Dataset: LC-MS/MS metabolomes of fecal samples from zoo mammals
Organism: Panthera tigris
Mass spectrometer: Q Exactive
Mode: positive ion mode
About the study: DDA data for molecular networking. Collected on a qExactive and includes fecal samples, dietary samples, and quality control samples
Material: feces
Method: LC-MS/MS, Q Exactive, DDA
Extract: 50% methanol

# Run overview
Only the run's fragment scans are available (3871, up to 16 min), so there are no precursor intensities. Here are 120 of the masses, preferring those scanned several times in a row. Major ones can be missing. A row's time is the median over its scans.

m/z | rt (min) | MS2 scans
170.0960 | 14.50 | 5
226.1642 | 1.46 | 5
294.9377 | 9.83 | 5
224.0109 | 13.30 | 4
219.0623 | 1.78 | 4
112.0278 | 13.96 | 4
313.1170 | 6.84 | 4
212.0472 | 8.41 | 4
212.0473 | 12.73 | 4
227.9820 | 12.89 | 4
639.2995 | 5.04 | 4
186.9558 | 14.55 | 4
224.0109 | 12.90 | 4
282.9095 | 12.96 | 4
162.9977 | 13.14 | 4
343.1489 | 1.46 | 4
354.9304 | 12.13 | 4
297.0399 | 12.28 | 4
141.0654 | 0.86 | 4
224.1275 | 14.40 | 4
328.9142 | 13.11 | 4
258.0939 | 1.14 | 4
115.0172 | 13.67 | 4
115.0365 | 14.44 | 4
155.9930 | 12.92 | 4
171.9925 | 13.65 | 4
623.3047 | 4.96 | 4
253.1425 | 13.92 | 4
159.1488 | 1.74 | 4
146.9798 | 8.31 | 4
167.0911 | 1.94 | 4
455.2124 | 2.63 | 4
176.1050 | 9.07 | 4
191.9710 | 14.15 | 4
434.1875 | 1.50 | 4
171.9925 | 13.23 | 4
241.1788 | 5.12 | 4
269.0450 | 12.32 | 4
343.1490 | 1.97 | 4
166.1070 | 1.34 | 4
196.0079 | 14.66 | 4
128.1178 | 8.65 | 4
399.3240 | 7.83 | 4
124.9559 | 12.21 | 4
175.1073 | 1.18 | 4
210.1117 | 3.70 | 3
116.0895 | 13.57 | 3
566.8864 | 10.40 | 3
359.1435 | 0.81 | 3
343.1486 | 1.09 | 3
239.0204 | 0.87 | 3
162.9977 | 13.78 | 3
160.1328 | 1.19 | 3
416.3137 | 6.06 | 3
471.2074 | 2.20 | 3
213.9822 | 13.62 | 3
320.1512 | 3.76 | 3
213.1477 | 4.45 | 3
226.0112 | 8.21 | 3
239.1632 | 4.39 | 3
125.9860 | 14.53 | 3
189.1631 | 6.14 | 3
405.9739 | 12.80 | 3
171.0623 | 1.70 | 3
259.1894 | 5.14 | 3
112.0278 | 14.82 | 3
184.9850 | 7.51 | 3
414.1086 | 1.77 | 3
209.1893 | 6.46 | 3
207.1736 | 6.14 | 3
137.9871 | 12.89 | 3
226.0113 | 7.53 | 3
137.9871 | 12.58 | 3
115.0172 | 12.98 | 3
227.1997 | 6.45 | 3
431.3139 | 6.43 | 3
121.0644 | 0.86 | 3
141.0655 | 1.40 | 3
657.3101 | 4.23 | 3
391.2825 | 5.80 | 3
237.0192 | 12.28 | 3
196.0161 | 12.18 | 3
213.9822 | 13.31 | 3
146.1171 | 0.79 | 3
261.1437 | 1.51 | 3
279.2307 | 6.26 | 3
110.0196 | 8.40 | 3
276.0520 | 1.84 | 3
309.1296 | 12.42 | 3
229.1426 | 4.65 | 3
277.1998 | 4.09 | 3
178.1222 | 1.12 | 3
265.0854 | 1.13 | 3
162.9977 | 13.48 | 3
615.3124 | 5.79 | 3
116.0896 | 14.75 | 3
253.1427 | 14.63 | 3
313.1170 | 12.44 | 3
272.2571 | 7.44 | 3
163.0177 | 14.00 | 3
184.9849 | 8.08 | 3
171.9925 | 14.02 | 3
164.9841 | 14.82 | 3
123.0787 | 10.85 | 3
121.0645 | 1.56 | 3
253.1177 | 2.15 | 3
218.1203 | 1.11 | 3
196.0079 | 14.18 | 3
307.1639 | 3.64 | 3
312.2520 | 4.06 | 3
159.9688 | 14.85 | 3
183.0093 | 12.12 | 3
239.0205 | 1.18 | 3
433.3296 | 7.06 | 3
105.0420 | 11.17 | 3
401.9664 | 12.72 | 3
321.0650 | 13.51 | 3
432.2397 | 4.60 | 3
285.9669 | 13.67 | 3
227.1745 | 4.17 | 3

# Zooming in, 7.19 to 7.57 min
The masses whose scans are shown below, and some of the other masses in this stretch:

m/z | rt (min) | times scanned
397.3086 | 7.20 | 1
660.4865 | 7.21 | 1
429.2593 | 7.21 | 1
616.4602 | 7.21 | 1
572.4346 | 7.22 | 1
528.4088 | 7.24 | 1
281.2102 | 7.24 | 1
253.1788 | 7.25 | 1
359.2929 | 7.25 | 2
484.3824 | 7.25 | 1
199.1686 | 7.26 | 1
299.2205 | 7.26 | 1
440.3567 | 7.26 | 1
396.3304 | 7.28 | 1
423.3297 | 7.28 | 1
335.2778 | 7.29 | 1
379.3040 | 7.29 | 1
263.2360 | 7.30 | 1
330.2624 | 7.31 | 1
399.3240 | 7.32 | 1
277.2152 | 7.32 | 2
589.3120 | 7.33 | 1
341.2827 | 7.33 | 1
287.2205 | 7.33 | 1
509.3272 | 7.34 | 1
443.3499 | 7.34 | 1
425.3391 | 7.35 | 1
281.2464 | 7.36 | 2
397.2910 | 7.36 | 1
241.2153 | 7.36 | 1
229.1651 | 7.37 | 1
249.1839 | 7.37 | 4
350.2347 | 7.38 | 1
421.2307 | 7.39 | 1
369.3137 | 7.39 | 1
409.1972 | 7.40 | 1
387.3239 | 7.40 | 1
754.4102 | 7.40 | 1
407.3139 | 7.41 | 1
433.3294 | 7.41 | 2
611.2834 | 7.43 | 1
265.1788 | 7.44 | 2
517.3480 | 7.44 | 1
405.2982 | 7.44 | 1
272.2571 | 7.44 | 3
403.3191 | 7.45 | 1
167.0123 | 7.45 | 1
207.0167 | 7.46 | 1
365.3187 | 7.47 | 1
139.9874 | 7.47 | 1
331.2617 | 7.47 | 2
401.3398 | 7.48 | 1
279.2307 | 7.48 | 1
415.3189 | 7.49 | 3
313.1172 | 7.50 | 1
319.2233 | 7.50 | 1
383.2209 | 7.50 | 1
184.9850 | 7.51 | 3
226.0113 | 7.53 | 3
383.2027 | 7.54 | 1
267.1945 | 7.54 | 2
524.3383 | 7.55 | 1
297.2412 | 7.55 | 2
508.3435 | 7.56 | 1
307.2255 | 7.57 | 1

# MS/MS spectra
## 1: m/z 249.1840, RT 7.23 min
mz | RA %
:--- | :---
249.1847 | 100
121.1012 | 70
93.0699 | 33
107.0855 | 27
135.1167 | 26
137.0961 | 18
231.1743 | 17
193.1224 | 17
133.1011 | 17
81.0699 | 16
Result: Composition C16H25O2+; not identified further. Confidence 1.00.
Peaks:
m/z 81.0699 C6H9+
m/z 93.0699 C7H9+
m/z 107.0855 C8H11+
m/z 121.1012 C9H13+
m/z 133.1011 C10H13+
m/z 135.1167 C10H15+
m/z 137.0961 C9H13O+
m/z 193.1224 C12H17O2+ (loss of C4H8)
m/z 231.1743 C16H23O+ (loss of H2O)
m/z 249.1847 precursor

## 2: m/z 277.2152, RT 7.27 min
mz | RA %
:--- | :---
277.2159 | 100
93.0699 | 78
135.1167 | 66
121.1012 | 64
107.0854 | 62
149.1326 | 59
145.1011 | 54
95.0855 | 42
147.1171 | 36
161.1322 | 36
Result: Composition C18H29O2+; not identified further. Confidence 1.00.
Peaks:
m/z 93.0699 C7H9+
m/z 95.0855 C7H11+
m/z 107.0854 C8H11+
m/z 121.1012 C9H13+
m/z 135.1167 C10H15+
m/z 145.1011 C11H13+
m/z 147.1171 C11H15+
m/z 149.1326 C11H17+
m/z 161.1322 C12H17+
m/z 277.2159 precursor

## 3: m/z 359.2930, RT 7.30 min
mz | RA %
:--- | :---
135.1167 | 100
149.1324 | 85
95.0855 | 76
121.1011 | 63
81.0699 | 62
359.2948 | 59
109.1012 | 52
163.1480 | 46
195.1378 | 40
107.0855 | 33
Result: Lithocholic acid, C24H40O3, [M+H-H2O]+, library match (level 2). SMILES CC(CCC(=O)O)C1CCC2C3CCC4CC(O)CCC4(C)C3CCC12C.
Peaks:
m/z 81.0699 C6H9+
m/z 95.0855 C7H11+
m/z 107.0855 C8H11+
m/z 109.1012 C8H13+
m/z 121.1011 C9H13+
m/z 135.1167 C10H15+
m/z 149.1324 C11H17+
m/z 163.1480 C12H19+
m/z 195.1378 C12H19O2+
m/z 359.2948 precursor

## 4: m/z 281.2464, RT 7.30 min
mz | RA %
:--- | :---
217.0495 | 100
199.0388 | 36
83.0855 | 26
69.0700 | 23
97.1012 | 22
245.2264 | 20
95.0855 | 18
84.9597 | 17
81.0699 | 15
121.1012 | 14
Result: Composition C18H33O2+; not identified further. Confidence 1.00.
Peaks:
m/z 69.0700 C5H9+
m/z 81.0699 C6H9+
m/z 83.0855 C6H11+
m/z 95.0855 C7H11+
m/z 97.1012 C7H13+
m/z 121.1012 C9H13+
m/z 245.2264 C18H29+ (loss of 2 H2O)

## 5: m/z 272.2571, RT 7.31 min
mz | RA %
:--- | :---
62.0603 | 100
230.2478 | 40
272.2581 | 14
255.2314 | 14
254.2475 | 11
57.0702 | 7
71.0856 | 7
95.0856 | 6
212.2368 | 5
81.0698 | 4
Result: Lipid: NAE 14:0 (C16H33NO2, [M+H]+).
Peaks:
m/z 57.0702 C4H9+
m/z 62.0603 C2H8NO+
m/z 71.0856 C5H11+
m/z 81.0698 C6H9+
m/z 95.0856 C7H11+
m/z 212.2368 C14H30N+ (loss of C2H4O2)
m/z 230.2478 C14H32NO+ (loss of C2H2O)
m/z 254.2475 C16H32NO+ (loss of H2O)
m/z 255.2314 C16H31O2+ (loss of NH3)
m/z 272.2581 precursor

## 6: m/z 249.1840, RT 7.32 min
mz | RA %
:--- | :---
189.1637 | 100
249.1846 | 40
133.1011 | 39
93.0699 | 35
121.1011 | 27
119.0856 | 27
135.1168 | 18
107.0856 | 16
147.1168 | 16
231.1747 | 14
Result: Composition C16H25O2+; not identified further. Possibly formed in the source. Confidence 1.00.
Peaks:
m/z 93.0699 C7H9+
m/z 107.0856 C8H11+
m/z 119.0856 C9H11+
m/z 121.1011 C9H13+
m/z 133.1011 C10H13+
m/z 135.1168 C10H15+
m/z 147.1168 C11H15+
m/z 189.1637 C14H21+ (loss of C2H4O2)
m/z 231.1747 C16H23O+ (loss of H2O)
m/z 249.1846 precursor

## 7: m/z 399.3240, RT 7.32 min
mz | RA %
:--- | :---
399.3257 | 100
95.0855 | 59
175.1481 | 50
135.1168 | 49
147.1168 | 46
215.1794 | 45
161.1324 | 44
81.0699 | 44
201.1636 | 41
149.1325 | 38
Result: Level 3: related to the [M+H-2H2O]+ ion of ChenoDeoxyCholic acid, CC(CCC(=O)O)C1CCC2C3C(O)CC4CC(O)CCC4(C)C3CCC12C, with +C3H6 (+42.0470 Da). Ion formula C27H43O2+. Treat the relationship as a lead only.
Peaks:
m/z 81.0699 C6H9+
m/z 95.0855 C7H11+
m/z 135.1168 C10H15+
m/z 147.1168 C11H15+
m/z 149.1325 C11H17+
m/z 161.1324 C12H17+
m/z 175.1481 C13H19+
m/z 201.1636 C15H21+
m/z 215.1794 C16H23+
m/z 399.3257 precursor

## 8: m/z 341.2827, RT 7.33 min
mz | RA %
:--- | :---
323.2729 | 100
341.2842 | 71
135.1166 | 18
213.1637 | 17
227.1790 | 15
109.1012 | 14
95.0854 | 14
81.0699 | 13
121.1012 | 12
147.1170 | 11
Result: Elutes with scan 3, and together they fit one molecule, C24H40O3, as [M+H-H2O]+ there and [M+H-2H2O]+ here. So this ion is probably C24H37O+.
Possible structures (probability):
CC(CCC=O)C1CCC2C3CCC4CC(O)CCC4(C)C3=CCC12C as [M+H-H2O]+ 4%
CC(=O)CCCC1CCC2C3CC=C4CC(O)CCC4(C)C3CCC12C as [M+H-H2O]+ 3%
Lithocholic acid, CC(CCC(=O)O)C1CCC2C3CCC4CC(O)CCC4(C)C3CCC12C as [M+H-2H2O]+ 3%
not listed 90%
Peaks:
m/z 81.0699 C6H9+
m/z 95.0854 C7H11+
m/z 109.1012 C8H13+
m/z 121.1012 C9H13+
m/z 135.1166 C10H15+
m/z 147.1170 C11H15+
m/z 213.1637 C16H21+
m/z 227.1790 C17H23+
m/z 323.2729 C24H35+ (loss of H2O)
m/z 341.2842 precursor

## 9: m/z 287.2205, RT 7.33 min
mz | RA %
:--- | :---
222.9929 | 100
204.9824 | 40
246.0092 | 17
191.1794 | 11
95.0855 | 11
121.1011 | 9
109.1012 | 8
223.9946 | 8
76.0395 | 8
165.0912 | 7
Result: Ion formula probably C16H31O4+. This spectrum alone may not be enough to confirm it. Much of the strong signal is not assigned to this ion.

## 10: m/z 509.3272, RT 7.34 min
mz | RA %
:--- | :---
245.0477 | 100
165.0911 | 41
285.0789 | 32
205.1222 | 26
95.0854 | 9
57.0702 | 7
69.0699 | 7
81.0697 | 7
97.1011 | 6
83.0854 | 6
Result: Likely formula C29H48O5S ([M+H]+, ion C29H49O5S+). Confidence 0.84.
Possible structures for C29H48O5S [M+H]+ (probability):
Cc1c(C)c2c(c(C)c1OS(=O)(=O)O)CCC(C)(C=CCC(C)CCCC(C)CCCC(C)C)O2 (in silico) 10%
not listed 90%
Peaks:
m/z 57.0702 C4H9+
m/z 69.0699 C5H9+
m/z 81.0697 C6H9+
m/z 83.0854 C6H11+
m/z 95.0854 C7H11+
m/z 97.1011 C7H13+
m/z 165.0911 C10H13O2+
m/z 205.1222 C13H17O2+
m/z 245.0477 C10H13O5S+
m/z 285.0789 C13H17O5S+

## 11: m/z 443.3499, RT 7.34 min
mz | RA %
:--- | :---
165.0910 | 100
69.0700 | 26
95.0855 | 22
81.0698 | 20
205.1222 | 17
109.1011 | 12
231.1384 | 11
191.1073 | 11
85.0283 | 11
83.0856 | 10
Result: Composition C29H47O3+; not identified further. Confidence 1.00. Likely class: Prenol lipids.
Peaks:
m/z 69.0700 C5H9+
m/z 81.0698 C6H9+
m/z 83.0856 C6H11+
m/z 85.0283 C4H5O2+
m/z 95.0855 C7H11+
m/z 109.1011 C8H13+
m/z 165.0910 C10H13O2+
m/z 191.1073 C12H15O2+
m/z 205.1222 C13H17O2+
m/z 231.1384 C15H19O2+

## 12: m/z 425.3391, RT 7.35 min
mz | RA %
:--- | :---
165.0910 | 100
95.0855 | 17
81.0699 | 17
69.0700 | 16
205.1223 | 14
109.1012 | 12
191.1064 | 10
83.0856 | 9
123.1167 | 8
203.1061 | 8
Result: Tentatively alpha-Tocotrienol, CC(C)=CCCC(C)=CCCC(C)=CCCC1(C)CCc2c(C)c(O)c(C)c(C)c2O1 (C29H44O2, [M+H]+). Confidence 0.67. Likely class: Prenol lipids.
Possible structures for C29H44O2 [M+H]+ (probability):
alpha-Tocotrienol, CC(C)=CCCC(C)=CCCC(C)=CCCC1(C)CCc2c(C)c(O)c(C)c(C)c2O1 67%
C=CC(=C(C)CCC=C(C)CCCC(C)C)C1(C)CCc2c(C)c(O)c(C)c(C)c2O1 3%
not listed 30%
Peaks:
m/z 69.0700 C5H9+
m/z 81.0699 C6H9+
m/z 83.0856 C6H11+
m/z 95.0855 C7H11+
m/z 109.1012 C8H13+
m/z 123.1167 C9H15+
m/z 165.0910 C10H13O2+
m/z 191.1064 C12H15O2+
m/z 203.1061 C13H15O2+
m/z 205.1223 C13H17O2+

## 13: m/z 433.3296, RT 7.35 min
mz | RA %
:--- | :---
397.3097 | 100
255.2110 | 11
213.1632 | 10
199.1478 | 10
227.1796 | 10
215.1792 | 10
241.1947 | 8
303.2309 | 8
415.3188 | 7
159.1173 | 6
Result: C27H46O5, seen as [M+H-H2O]+. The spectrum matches trihydroxycholestanoic acid, CC(CCCC(C)C1CCC2C3C(O)CC4CC(O)CCC4(C)C3CC(O)C12C)C(=O)O (MSI level 2).
Peaks:
m/z 159.1173 C12H15+
m/z 199.1478 C15H19+
m/z 213.1632 C16H21+
m/z 215.1792 C16H23+
m/z 227.1796 C17H23+
m/z 241.1947 C18H25+
m/z 255.2110 C19H27+
m/z 303.2309 C20H31O2+
m/z 397.3097 C27H41O2+ (loss of 2 H2O)

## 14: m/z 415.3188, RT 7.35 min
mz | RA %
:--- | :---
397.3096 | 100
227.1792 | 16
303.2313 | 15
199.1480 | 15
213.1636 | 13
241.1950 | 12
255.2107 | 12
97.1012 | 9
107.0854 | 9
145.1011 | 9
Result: Composition C27H43O3+; not identified further. Confidence 1.00.
Peaks:
m/z 97.1012 C7H13+
m/z 107.0854 C8H11+
m/z 145.1011 C11H13+
m/z 199.1480 C15H19+
m/z 213.1636 C16H21+
m/z 227.1792 C17H23+
m/z 241.1950 C18H25+
m/z 255.2107 C19H27+
m/z 303.2313 C20H31O2+
m/z 397.3096 C27H41O2+ (loss of H2O)

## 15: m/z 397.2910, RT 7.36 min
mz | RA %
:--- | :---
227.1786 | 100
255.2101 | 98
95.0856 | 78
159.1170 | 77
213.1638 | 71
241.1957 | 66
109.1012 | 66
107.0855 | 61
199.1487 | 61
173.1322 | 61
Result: Ion formula probably C21H42NaO5+. Another ion of the same compound would help confirm this. Confidence 0.68.
Peaks:
m/z 95.0856 C7H11+
m/z 107.0855 C8H11+
m/z 109.1012 C8H13+
m/z 159.1170 C12H15+
m/z 173.1322 C13H17+
m/z 199.1487 C15H19+
m/z 213.1638 C16H21+
m/z 241.1957 C18H25+
m/z 255.2101 C19H27+

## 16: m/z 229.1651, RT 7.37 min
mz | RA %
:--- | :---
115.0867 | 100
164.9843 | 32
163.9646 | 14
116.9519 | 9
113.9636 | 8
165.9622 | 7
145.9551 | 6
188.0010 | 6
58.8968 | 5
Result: Composition C10H21N4O2+; not identified further. Confidence 0.99.
Peaks:
m/z 115.0867 C5H11N2O+

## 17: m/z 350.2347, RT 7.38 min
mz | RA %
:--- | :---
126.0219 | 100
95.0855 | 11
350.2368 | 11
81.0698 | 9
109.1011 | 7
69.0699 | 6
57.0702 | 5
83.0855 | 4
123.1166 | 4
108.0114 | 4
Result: [M+H]+ of C17H35NO4S; a weak lead is methyl 2-(tetradecanoylamino)ethanesulfonate, CCCCCCCCCCCCCC(=O)NCCS(=O)(=O)OC or something close to it. Confidence 0.51.
Peaks:
m/z 57.0702 C4H9+
m/z 69.0699 C5H9+
m/z 81.0698 C6H9+
m/z 83.0855 C6H11+
m/z 95.0855 C7H11+
m/z 109.1011 C8H13+
m/z 123.1166 C9H15+
m/z 126.0219 C2H8NO3S+
m/z 350.2368 precursor

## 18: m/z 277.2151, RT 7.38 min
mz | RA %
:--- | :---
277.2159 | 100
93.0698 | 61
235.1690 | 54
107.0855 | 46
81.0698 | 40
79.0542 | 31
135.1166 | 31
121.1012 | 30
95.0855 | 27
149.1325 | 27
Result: Composition C18H29O2+; not identified further. Confidence 1.00.
Peaks:
m/z 79.0542 C6H7+
m/z 81.0698 C6H9+
m/z 93.0698 C7H9+
m/z 95.0855 C7H11+
m/z 107.0855 C8H11+
m/z 121.1012 C9H13+
m/z 135.1166 C10H15+
m/z 149.1325 C11H17+
m/z 235.1690 C15H23O2+ (loss of C3H6)
m/z 277.2159 precursor

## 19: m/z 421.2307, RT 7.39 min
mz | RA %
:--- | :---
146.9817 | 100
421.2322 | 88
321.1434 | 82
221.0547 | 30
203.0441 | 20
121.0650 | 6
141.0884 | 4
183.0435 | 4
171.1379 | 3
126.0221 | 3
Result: Likely formula C18H39O7P ([M+Na]+, ion C18H39NaO7P+). Confidence 1.00.
Possible structures for C18H39O7P [M+Na]+ (probability):
Tri(butoxyethyl)phosphate, CCCCOCCOP(=O)(OCCOCCCC)OCCOCCCC 17%
not listed 83%
Peaks:
m/z 121.0650 C8H9O+
m/z 141.0884 C6H14NaO2+
m/z 146.9817 C2H5NaO4P+
m/z 203.0441 C6H13NaO4P+
m/z 221.0547 C6H15NaO5P+
m/z 321.1434 C12H27NaO6P+
m/z 421.2322 precursor

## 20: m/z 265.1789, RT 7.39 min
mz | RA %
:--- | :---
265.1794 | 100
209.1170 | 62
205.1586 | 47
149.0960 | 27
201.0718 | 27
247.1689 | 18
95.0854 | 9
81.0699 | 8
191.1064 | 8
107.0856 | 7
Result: Composition C16H25O3+; not identified further. Confidence 1.00.
Peaks:
m/z 81.0699 C6H9+
m/z 95.0854 C7H11+
m/z 107.0856 C8H11+
m/z 149.0960 C10H13O+
m/z 191.1064 C12H15O2+ (loss of C4H10O)
m/z 205.1586 C14H21O+ (loss of C2H4O2)
m/z 209.1170 C12H17O3+ (loss of C4H8)
m/z 247.1689 C16H23O2+ (loss of H2O)
m/z 265.1794 precursor

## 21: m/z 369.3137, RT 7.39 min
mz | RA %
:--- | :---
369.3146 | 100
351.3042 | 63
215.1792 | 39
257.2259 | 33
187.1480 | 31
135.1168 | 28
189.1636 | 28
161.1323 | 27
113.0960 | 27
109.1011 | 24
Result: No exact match. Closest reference: 24-oxocholesterol (LMST01010133), CC(C)C(=O)CCC(C)C1CCC2C3CC=C4CC(O)CCC4(C)C3CCC12C ([M+H-H2O]+ 383.3308), shifted by -14.0157 (-CH2). Ion formula C26H41O+. Treat the relationship as a lead only.
Peaks:
m/z 109.1011 C8H13+
m/z 113.0960 C7H13O+
m/z 135.1168 C10H15+
m/z 161.1323 C12H17+
m/z 187.1480 C14H19+
m/z 189.1636 C14H21+
m/z 215.1792 C16H23+
m/z 257.2259 C19H29+
m/z 351.3042 C26H39+ (loss of H2O)
m/z 369.3146 precursor

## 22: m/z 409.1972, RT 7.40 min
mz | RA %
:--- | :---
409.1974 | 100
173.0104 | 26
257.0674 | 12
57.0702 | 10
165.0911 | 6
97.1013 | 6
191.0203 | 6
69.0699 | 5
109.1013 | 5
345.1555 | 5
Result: Composition C23H30NaO5+; not identified further. Another ion of the same compound would help confirm this.

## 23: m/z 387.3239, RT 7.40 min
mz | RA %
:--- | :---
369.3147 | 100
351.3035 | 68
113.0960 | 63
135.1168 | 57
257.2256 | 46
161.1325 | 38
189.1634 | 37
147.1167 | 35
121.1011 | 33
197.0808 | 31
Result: Composition C26H43O2+; not identified further. Confidence 1.00.
Possible structures for C26H42O2 [M+H]+ (probability):
CC(=O)CCCC(C)C1CCC2C3CC=C4CC(O)CCC4(C)C3CCC12C 8%
CCC(=O)CCC(C)C1CCC2C3CC=C4CC(O)CCC4(C)C3CCC12C 6%
not listed 86%
Peaks:
m/z 113.0960 C7H13O+
m/z 121.1011 C9H13+
m/z 135.1168 C10H15+
m/z 147.1167 C11H15+
m/z 161.1325 C12H17+
m/z 189.1634 C14H21+
m/z 257.2256 C19H29+
m/z 351.3035 C26H39+ (loss of 2 H2O)
m/z 369.3147 C26H41O+ (loss of H2O)

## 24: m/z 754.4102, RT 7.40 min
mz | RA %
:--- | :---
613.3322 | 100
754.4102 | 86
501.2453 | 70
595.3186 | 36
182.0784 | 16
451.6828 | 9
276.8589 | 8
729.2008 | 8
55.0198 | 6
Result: Candidate ion formulas, none certain: C35H65NO14P+ 0.08. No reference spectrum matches.

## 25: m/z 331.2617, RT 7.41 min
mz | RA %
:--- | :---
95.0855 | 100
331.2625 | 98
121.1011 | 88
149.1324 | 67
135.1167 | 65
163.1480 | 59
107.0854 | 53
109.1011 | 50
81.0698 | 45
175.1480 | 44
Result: A weak lead: FA 22:4;O, C22H36O3, [M+H-H2O]+. Confidence 0.81.
Peaks:
m/z 81.0698 C6H9+
m/z 95.0855 C7H11+
m/z 107.0854 C8H11+
m/z 109.1011 C8H13+
m/z 121.1011 C9H13+
m/z 135.1167 C10H15+
m/z 149.1324 C11H17+
m/z 163.1480 C12H19+
m/z 175.1480 C13H19+
m/z 331.2625 precursor

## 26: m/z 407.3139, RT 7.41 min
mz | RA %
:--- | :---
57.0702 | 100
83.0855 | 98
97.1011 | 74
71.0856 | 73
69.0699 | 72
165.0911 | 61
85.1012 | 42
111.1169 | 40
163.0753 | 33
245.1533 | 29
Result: Ion formula probably C25H43O4+. Confidence 0.69.
Peaks:
m/z 57.0702 C4H9+
m/z 69.0699 C5H9+
m/z 71.0856 C5H11+
m/z 83.0855 C6H11+
m/z 85.1012 C6H13+
m/z 97.1011 C7H13+
m/z 111.1169 C8H15+
m/z 163.0753 C10H11O2+
m/z 165.0911 C10H13O2+

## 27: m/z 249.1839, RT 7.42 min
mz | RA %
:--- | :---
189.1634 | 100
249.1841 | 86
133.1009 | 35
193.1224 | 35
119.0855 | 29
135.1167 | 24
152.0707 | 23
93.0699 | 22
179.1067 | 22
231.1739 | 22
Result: Composition C16H25O2+; not identified further. Possibly formed in the source. Confidence 1.00.
Peaks:
m/z 93.0699 C7H9+
m/z 119.0855 C9H11+
m/z 133.1009 C10H13+
m/z 135.1167 C10H15+
m/z 179.1067 C11H15O2+ (loss of C5H10)
m/z 189.1634 C14H21+ (loss of C2H4O2)
m/z 193.1224 C12H17O2+ (loss of C4H8)
m/z 231.1739 C16H23O+ (loss of H2O)
m/z 249.1841 precursor

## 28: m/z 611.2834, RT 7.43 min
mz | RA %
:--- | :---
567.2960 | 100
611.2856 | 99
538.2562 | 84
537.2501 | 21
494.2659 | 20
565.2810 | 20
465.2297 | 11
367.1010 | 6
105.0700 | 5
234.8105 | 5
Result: Likely formula C35H38N4O6 ([M+H]+, ion C35H39N4O6+). Confidence 0.94.
Possible structures for C35H38N4O6 [M+H]+ (probability):
CCC1c2cc3[nH]c4c(c3C)C(=O)C(C(=O)O)c4c3nc(cc4[nH]c(cc(n2)C1C)c(C(C)=O)c4C)C(C)C3CCC(=O)OC 13%
C=Cc1c(C)c2cc3nc(c(CC(=O)O)c4[nH]c(c(C)c5nc(cc1[nH]2)C(C)=C5CC)c(C)c4C(=O)O)C(CCC(=O)O)C3C 7%
C=Cc1c(C)c2cc3nc(c(CC(=O)OC)c4nc(cc5[nH]c(cc1[nH]2)c(C)c5CC)C(C)=C4C(=O)O)C(CCC(=O)O)C3C 5%
C=CC1=C(C)c2cc3nc(c(CC(=O)O)c4[nH]c(cc5[nH]c(cc1n2)c(C)c5CC)c(C)c4C(=O)O)C(CCC(=O)O)C3CC 4%
CCC1=C(C)C2=NC1=CC1=NC(=C(CC(=O)O)C3=NC(=CC4=NC(=C2)C(CC)=C4C)C(C)C3CCC(=O)OC)C(C(=O)O)=C1C (in silico) 3%
not listed 68%
Peaks:
m/z 105.0700 C8H9+
m/z 537.2501 C32H33N4O4+ (loss of C3H6O2)
m/z 538.2562 C32H34N4O4+•
m/z 565.2810 C34H37N4O4+ (loss of CH2O2)
m/z 567.2960 C34H39N4O4+ (loss of CO2)
m/z 611.2856 precursor

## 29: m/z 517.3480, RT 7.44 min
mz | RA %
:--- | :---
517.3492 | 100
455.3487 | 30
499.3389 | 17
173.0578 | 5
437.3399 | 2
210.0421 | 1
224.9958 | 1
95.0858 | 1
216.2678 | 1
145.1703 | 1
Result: Ion formula probably C29H50NaO6+. Confidence 0.72.
Peaks:
m/z 173.0578 C9H10NaO2+
m/z 437.3399 C28H46NaO2+ (loss of CH4O4)
m/z 455.3487 C28H48NaO3+ (loss of CH2O3)
m/z 499.3389 C29H48NaO5+ (loss of H2O)
m/z 517.3492 precursor

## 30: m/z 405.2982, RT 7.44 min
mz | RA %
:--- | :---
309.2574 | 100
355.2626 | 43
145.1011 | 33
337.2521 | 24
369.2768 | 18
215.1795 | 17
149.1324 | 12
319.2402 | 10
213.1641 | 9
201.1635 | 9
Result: [M+H]+, C25H40O4, COC(=O)CCC(C)C1CCC2C3CCC4CC(O)CCC4(C)C3CC(=O)C12C, methyl (3alpha)-3-hydroxy-12-oxocholan-24-oate [level 2].
Peaks:
m/z 145.1011 C11H13+
m/z 149.1324 C11H17+
m/z 201.1635 C15H21+
m/z 213.1641 C16H21+
m/z 215.1795 C16H23+
m/z 309.2574 C23H33+
m/z 337.2521 C24H33O+
m/z 355.2626 C24H35O2+

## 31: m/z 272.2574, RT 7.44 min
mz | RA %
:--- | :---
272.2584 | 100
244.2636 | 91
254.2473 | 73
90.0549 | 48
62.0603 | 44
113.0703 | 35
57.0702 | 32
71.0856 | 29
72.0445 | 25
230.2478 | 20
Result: Level 3: NAE 14:0 | C16H33NO2 | [M+H]+.
Peaks:
m/z 57.0702 C4H9+
m/z 62.0603 C2H8NO+
m/z 71.0856 C5H11+
m/z 72.0445 C3H6NO+
m/z 90.0549 C3H8NO2+
m/z 230.2478 C14H32NO+ (loss of C2H2O)
m/z 244.2636 C15H34NO+ (loss of CO)
m/z 254.2473 C16H32NO+ (loss of H2O)
m/z 272.2584 precursor

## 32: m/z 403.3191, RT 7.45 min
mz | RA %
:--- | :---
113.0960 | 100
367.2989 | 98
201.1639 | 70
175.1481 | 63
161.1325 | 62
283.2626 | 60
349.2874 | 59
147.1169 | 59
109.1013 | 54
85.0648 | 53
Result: Composition C26H43O3+; not identified further. Confidence 1.00.
Possible structures for C26H44O4 [M+H-H2O]+ (probability):
CCC(=O)CCC(C)C1CCC2C3C(O)CC4CC(O)CCC4(C)C3CC(O)C12C 11%
not listed 89%
Peaks:
m/z 85.0648 C5H9O+
m/z 109.1013 C8H13+
m/z 113.0960 C7H13O+
m/z 147.1169 C11H15+
m/z 161.1325 C12H17+
m/z 175.1481 C13H19+
m/z 201.1639 C15H21+
m/z 283.2626 C18H35O2+
m/z 367.2989 C26H39O+ (loss of 2 H2O)

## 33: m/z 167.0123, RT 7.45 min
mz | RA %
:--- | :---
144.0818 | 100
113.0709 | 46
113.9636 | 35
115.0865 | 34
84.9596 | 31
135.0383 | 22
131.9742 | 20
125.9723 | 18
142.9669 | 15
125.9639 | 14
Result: Likely inorganic or metal-containing ion. This scan alone may not settle the call. Confidence 0.78.

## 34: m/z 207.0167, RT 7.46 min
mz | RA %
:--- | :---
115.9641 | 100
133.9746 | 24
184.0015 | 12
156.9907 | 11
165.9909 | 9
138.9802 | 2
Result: Likely inorganic or metal-containing ion. Confidence 0.80.

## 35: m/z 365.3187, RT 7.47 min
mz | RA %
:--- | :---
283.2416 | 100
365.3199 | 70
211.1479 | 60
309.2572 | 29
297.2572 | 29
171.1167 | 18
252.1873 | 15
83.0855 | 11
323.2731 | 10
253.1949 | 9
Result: Ion formula probably C27H41+. Confidence 0.75.
Peaks:
m/z 83.0855 C6H11+
m/z 171.1167 C13H15+
m/z 211.1479 C16H19+
m/z 252.1873 C19H24+•
m/z 253.1949 C19H25+
m/z 283.2416 C21H31+ (loss of C6H10)
m/z 297.2572 C22H33+ (loss of C5H8)
m/z 309.2572 C23H33+ (loss of C4H8)
m/z 323.2731 C24H35+ (loss of C3H6)
m/z 365.3199 precursor

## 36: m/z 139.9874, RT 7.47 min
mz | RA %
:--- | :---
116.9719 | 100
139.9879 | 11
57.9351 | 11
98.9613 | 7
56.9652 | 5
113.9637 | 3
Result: Likely inorganic or metal-containing ion. Confidence 0.80.

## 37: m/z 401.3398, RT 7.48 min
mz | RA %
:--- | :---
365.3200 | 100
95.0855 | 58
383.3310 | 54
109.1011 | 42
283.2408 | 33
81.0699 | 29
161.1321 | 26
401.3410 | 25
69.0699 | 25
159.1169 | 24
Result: Composition C27H45O2+; not identified further. Confidence 1.00.
Possible structures for C27H44O2 [M+H]+ (probability):
25-Hydroxytachysterol 3, CC1=C(C=CC2=CCCC3(C)C2CCC3C(C)CCCC(C)(C)O)CC(O)CC1 20%
cholesta-5,7-dien-3beta,25-diol, CC(CCCC(C)(C)O)C1CCC2C3=CC=C4CC(O)CCC4(C)C3CCC21C 9%
cholesta-5,7-dien-3beta,24S-diol, CC(C)C(O)CCC(C)C1CCC2C3=CC=C4CC(O)CCC4(C)C3CCC21C 5%
CC(C)CC=CC(C)C1CCC2C3=CC(O)C4CC(O)CCC4(C)C3CCC21C (in silico) 3%
not listed 63%
Peaks:
m/z 69.0699 C5H9+
m/z 81.0699 C6H9+
m/z 95.0855 C7H11+
m/z 109.1011 C8H13+
m/z 159.1169 C12H15+
m/z 161.1321 C12H17+
m/z 365.3200 C27H41+ (loss of 2 H2O)
m/z 383.3310 C27H43O+ (loss of H2O)
m/z 401.3410 precursor

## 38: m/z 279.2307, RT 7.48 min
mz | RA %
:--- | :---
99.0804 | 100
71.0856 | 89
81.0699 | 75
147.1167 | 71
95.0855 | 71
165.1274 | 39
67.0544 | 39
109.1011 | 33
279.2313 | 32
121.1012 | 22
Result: Composition C18H31O2+; not identified further. Confidence 1.00.
Peaks:
m/z 67.0544 C5H7+
m/z 71.0856 C5H11+
m/z 81.0699 C6H9+
m/z 95.0855 C7H11+
m/z 99.0804 C6H11O+
m/z 109.1011 C8H13+
m/z 121.1012 C9H13+
m/z 147.1167 C11H15+
m/z 165.1274 C11H17O+
m/z 279.2313 precursor

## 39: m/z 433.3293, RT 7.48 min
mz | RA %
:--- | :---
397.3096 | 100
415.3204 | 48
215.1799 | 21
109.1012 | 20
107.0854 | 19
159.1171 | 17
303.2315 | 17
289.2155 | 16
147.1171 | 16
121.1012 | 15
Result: Composition C27H45O4+; not identified further. Confidence 1.00. Likely class: Steroids and steroid derivatives.
Peaks:
m/z 107.0854 C8H11+
m/z 109.1012 C8H13+
m/z 121.1012 C9H13+
m/z 147.1171 C11H15+
m/z 159.1171 C12H15+
m/z 215.1799 C16H23+
m/z 289.2155 C19H29O2+
m/z 303.2315 C20H31O2+
m/z 397.3096 C27H41O2+ (loss of 2 H2O)
m/z 415.3204 C27H43O3+ (loss of H2O)

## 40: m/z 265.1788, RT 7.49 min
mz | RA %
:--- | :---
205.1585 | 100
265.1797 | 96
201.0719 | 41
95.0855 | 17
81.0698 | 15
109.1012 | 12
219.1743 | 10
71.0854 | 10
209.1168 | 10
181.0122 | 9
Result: Composition C16H25O3+; not identified further. Confidence 0.97.
Peaks:
m/z 71.0854 C5H11+
m/z 81.0698 C6H9+
m/z 95.0855 C7H11+
m/z 109.1012 C8H13+
m/z 205.1585 C14H21O+ (loss of C2H4O2)
m/z 209.1168 C12H17O3+ (loss of C4H8)
m/z 219.1743 C15H23O+ (loss of CH2O2)
m/z 265.1797 precursor

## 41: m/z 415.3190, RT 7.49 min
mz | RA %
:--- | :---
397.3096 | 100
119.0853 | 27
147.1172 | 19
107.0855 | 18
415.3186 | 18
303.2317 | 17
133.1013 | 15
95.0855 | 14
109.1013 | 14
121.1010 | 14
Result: Composition C27H43O3+; not identified further. Confidence 1.00.
Peaks:
m/z 95.0855 C7H11+
m/z 107.0855 C8H11+
m/z 109.1013 C8H13+
m/z 119.0853 C9H11+
m/z 121.1010 C9H13+
m/z 133.1013 C10H13+
m/z 147.1172 C11H15+
m/z 303.2317 C20H31O2+
m/z 397.3096 C27H41O2+ (loss of H2O)
m/z 415.3186 precursor

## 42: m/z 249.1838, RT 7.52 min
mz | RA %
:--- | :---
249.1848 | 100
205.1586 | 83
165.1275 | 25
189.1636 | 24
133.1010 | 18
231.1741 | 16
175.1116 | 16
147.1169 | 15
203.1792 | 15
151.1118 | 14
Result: Composition C16H25O2+; not identified further. Confidence 1.00.
Peaks:
m/z 133.1010 C10H13+
m/z 147.1169 C11H15+
m/z 151.1118 C10H15O+ (loss of C6H10O)
m/z 165.1275 C11H17O+ (loss of C5H8O)
m/z 175.1116 C12H15O+ (loss of C4H10O)
m/z 189.1636 C14H21+ (loss of C2H4O2)
m/z 203.1792 C15H23+ (loss of CH2O2)
m/z 205.1586 C14H21O+ (loss of C2H4O)
m/z 231.1741 C16H23O+ (loss of H2O)
m/z 249.1848 precursor

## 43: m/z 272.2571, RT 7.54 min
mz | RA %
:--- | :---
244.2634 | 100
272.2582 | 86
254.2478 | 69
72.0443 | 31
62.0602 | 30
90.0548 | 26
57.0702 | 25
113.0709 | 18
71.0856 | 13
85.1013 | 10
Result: Composition C16H34NO2+; not identified further. Confidence 1.00.
Peaks:
m/z 57.0702 C4H9+
m/z 62.0602 C2H8NO+
m/z 71.0856 C5H11+
m/z 72.0443 C3H6NO+
m/z 85.1013 C6H13+
m/z 90.0548 C3H8NO2+
m/z 244.2634 C15H34NO+ (loss of CO)
m/z 254.2478 C16H32NO+ (loss of H2O)
m/z 272.2582 precursor

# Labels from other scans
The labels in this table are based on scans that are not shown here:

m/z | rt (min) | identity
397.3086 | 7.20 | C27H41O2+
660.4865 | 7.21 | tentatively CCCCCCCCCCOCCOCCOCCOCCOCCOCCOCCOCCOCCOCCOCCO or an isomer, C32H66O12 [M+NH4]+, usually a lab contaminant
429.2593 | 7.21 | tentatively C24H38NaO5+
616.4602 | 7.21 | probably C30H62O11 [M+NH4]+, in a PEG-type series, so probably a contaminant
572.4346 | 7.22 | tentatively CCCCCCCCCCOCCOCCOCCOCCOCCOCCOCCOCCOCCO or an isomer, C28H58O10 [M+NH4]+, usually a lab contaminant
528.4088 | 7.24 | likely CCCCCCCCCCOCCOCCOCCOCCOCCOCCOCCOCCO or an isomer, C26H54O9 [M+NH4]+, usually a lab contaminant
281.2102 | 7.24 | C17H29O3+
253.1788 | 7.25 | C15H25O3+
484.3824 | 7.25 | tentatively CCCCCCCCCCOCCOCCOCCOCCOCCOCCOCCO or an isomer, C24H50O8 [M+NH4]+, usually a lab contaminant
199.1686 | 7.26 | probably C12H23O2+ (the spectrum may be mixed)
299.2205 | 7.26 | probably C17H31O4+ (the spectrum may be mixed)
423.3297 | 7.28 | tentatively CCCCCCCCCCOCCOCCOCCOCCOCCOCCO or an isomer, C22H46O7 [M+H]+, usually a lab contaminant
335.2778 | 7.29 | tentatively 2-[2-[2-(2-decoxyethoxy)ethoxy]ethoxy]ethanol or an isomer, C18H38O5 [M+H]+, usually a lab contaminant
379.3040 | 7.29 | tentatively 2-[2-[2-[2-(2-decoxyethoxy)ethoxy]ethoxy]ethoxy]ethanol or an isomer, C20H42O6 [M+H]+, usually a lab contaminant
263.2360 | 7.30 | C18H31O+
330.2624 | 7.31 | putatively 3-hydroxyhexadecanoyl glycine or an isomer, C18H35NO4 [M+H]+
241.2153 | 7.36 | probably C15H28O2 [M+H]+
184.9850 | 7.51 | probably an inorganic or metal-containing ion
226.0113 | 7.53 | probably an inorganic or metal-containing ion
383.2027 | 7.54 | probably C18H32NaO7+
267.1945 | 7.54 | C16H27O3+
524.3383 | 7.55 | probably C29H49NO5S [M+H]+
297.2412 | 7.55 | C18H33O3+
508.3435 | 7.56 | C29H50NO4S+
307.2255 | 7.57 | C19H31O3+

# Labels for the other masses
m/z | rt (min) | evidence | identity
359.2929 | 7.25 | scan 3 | putatively Lithocholic acid, C24H40O3 [M+H-H2O]+
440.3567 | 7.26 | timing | probably [M+NH4]+ of the molecule that gives 423.3297 (tentatively CCCCCCCCCCOCCOCCOCCOCCOCCOCCO or an isomer), usually a lab contaminant
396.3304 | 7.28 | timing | probably [M+NH4]+ of the molecule that gives 379.3040 (C20H42O6), usually a lab contaminant
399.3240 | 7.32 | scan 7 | C27H43O2+
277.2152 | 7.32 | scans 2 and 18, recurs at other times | C18H29O2+ (perhaps background, or a peak's tail)
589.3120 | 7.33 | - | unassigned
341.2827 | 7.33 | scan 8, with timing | probably [M+H-2H2O]+ of the molecule that gives 359.2929 (putatively Lithocholic acid)
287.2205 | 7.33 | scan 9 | tentatively C16H31O4+ (the spectrum may be mixed)
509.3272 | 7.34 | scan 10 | probably C29H48O5S [M+H]+
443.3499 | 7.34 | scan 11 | C29H47O3+
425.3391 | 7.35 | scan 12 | tentatively alpha-Tocotrienol, C29H44O2 [M+H]+
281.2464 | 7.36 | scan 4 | C18H33O2+
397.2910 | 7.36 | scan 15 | tentatively C21H42NaO5+
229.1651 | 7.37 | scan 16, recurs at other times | C10H21N4O2+ (perhaps background, or a peak's tail)
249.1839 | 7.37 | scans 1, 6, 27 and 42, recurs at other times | C16H25O2+ (perhaps background, or a peak's tail)
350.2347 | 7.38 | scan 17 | tentatively methyl 2-(tetradecanoylamino)ethanesulfonate or an isomer, C17H35NO4S [M+H]+
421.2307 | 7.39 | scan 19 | probably C18H39O7P [M+Na]+
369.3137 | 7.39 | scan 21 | C26H41O+
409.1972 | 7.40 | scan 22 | probably C23H30NaO5+
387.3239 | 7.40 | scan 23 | C26H43O2+
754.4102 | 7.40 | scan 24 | unassigned
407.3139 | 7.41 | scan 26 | tentatively C25H43O4+
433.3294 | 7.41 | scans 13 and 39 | putatively trihydroxycholestanoic acid, C27H46O5 [M+H-H2O]+
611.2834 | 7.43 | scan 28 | probably C35H38N4O6 [M+H]+
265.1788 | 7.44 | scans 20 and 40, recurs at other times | C16H25O3+ (perhaps background, or a peak's tail)
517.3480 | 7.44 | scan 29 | tentatively C29H50NaO6+
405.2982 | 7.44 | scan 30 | putatively methyl (3alpha)-3-hydroxy-12-oxocholan-24-oate, C25H40O4 [M+H]+
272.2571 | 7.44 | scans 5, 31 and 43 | NAE 14:0, C16H33NO2 [M+H]+
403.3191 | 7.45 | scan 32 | C26H43O3+
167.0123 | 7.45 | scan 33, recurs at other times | probably an inorganic or metal-containing ion (perhaps background, or a peak's tail)
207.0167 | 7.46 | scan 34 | probably an inorganic or metal-containing ion
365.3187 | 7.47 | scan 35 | tentatively C27H41+
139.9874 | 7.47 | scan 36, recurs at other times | probably an inorganic or metal-containing ion (perhaps background, or a peak's tail)
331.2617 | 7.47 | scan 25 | tentatively FA 22:4;O, C22H36O3 [M+H-H2O]+
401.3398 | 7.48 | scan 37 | C27H45O2+
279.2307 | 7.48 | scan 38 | C18H31O2+
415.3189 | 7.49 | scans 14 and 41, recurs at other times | C27H43O3+ (perhaps background, or a peak's tail)
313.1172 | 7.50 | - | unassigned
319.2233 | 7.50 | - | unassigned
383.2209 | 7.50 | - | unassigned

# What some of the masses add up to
- At 7.25 min, 2 masses probably come from one molecule, putatively Lithocholic acid (C24H40O3): 359.2929 [M+H-H2O]+ and 341.2827 [M+H-2H2O]+.
- At 7.28 min, 2 masses probably come from one molecule, tentatively CCCCCCCCCCOCCOCCOCCOCCOCCOCCO or an isomer (C22H46O7), usually a lab contaminant: 423.3297 [M+H]+ and 440.3567 [M+NH4]+.
- At 7.29 min, 2 masses probably come from one molecule, tentatively 2-[2-[2-[2-(2-decoxyethoxy)ethoxy]ethoxy]ethoxy]ethanol or an isomer (C20H42O6), usually a lab contaminant: 379.3040 [M+H]+ and 396.3304 [M+NH4]+.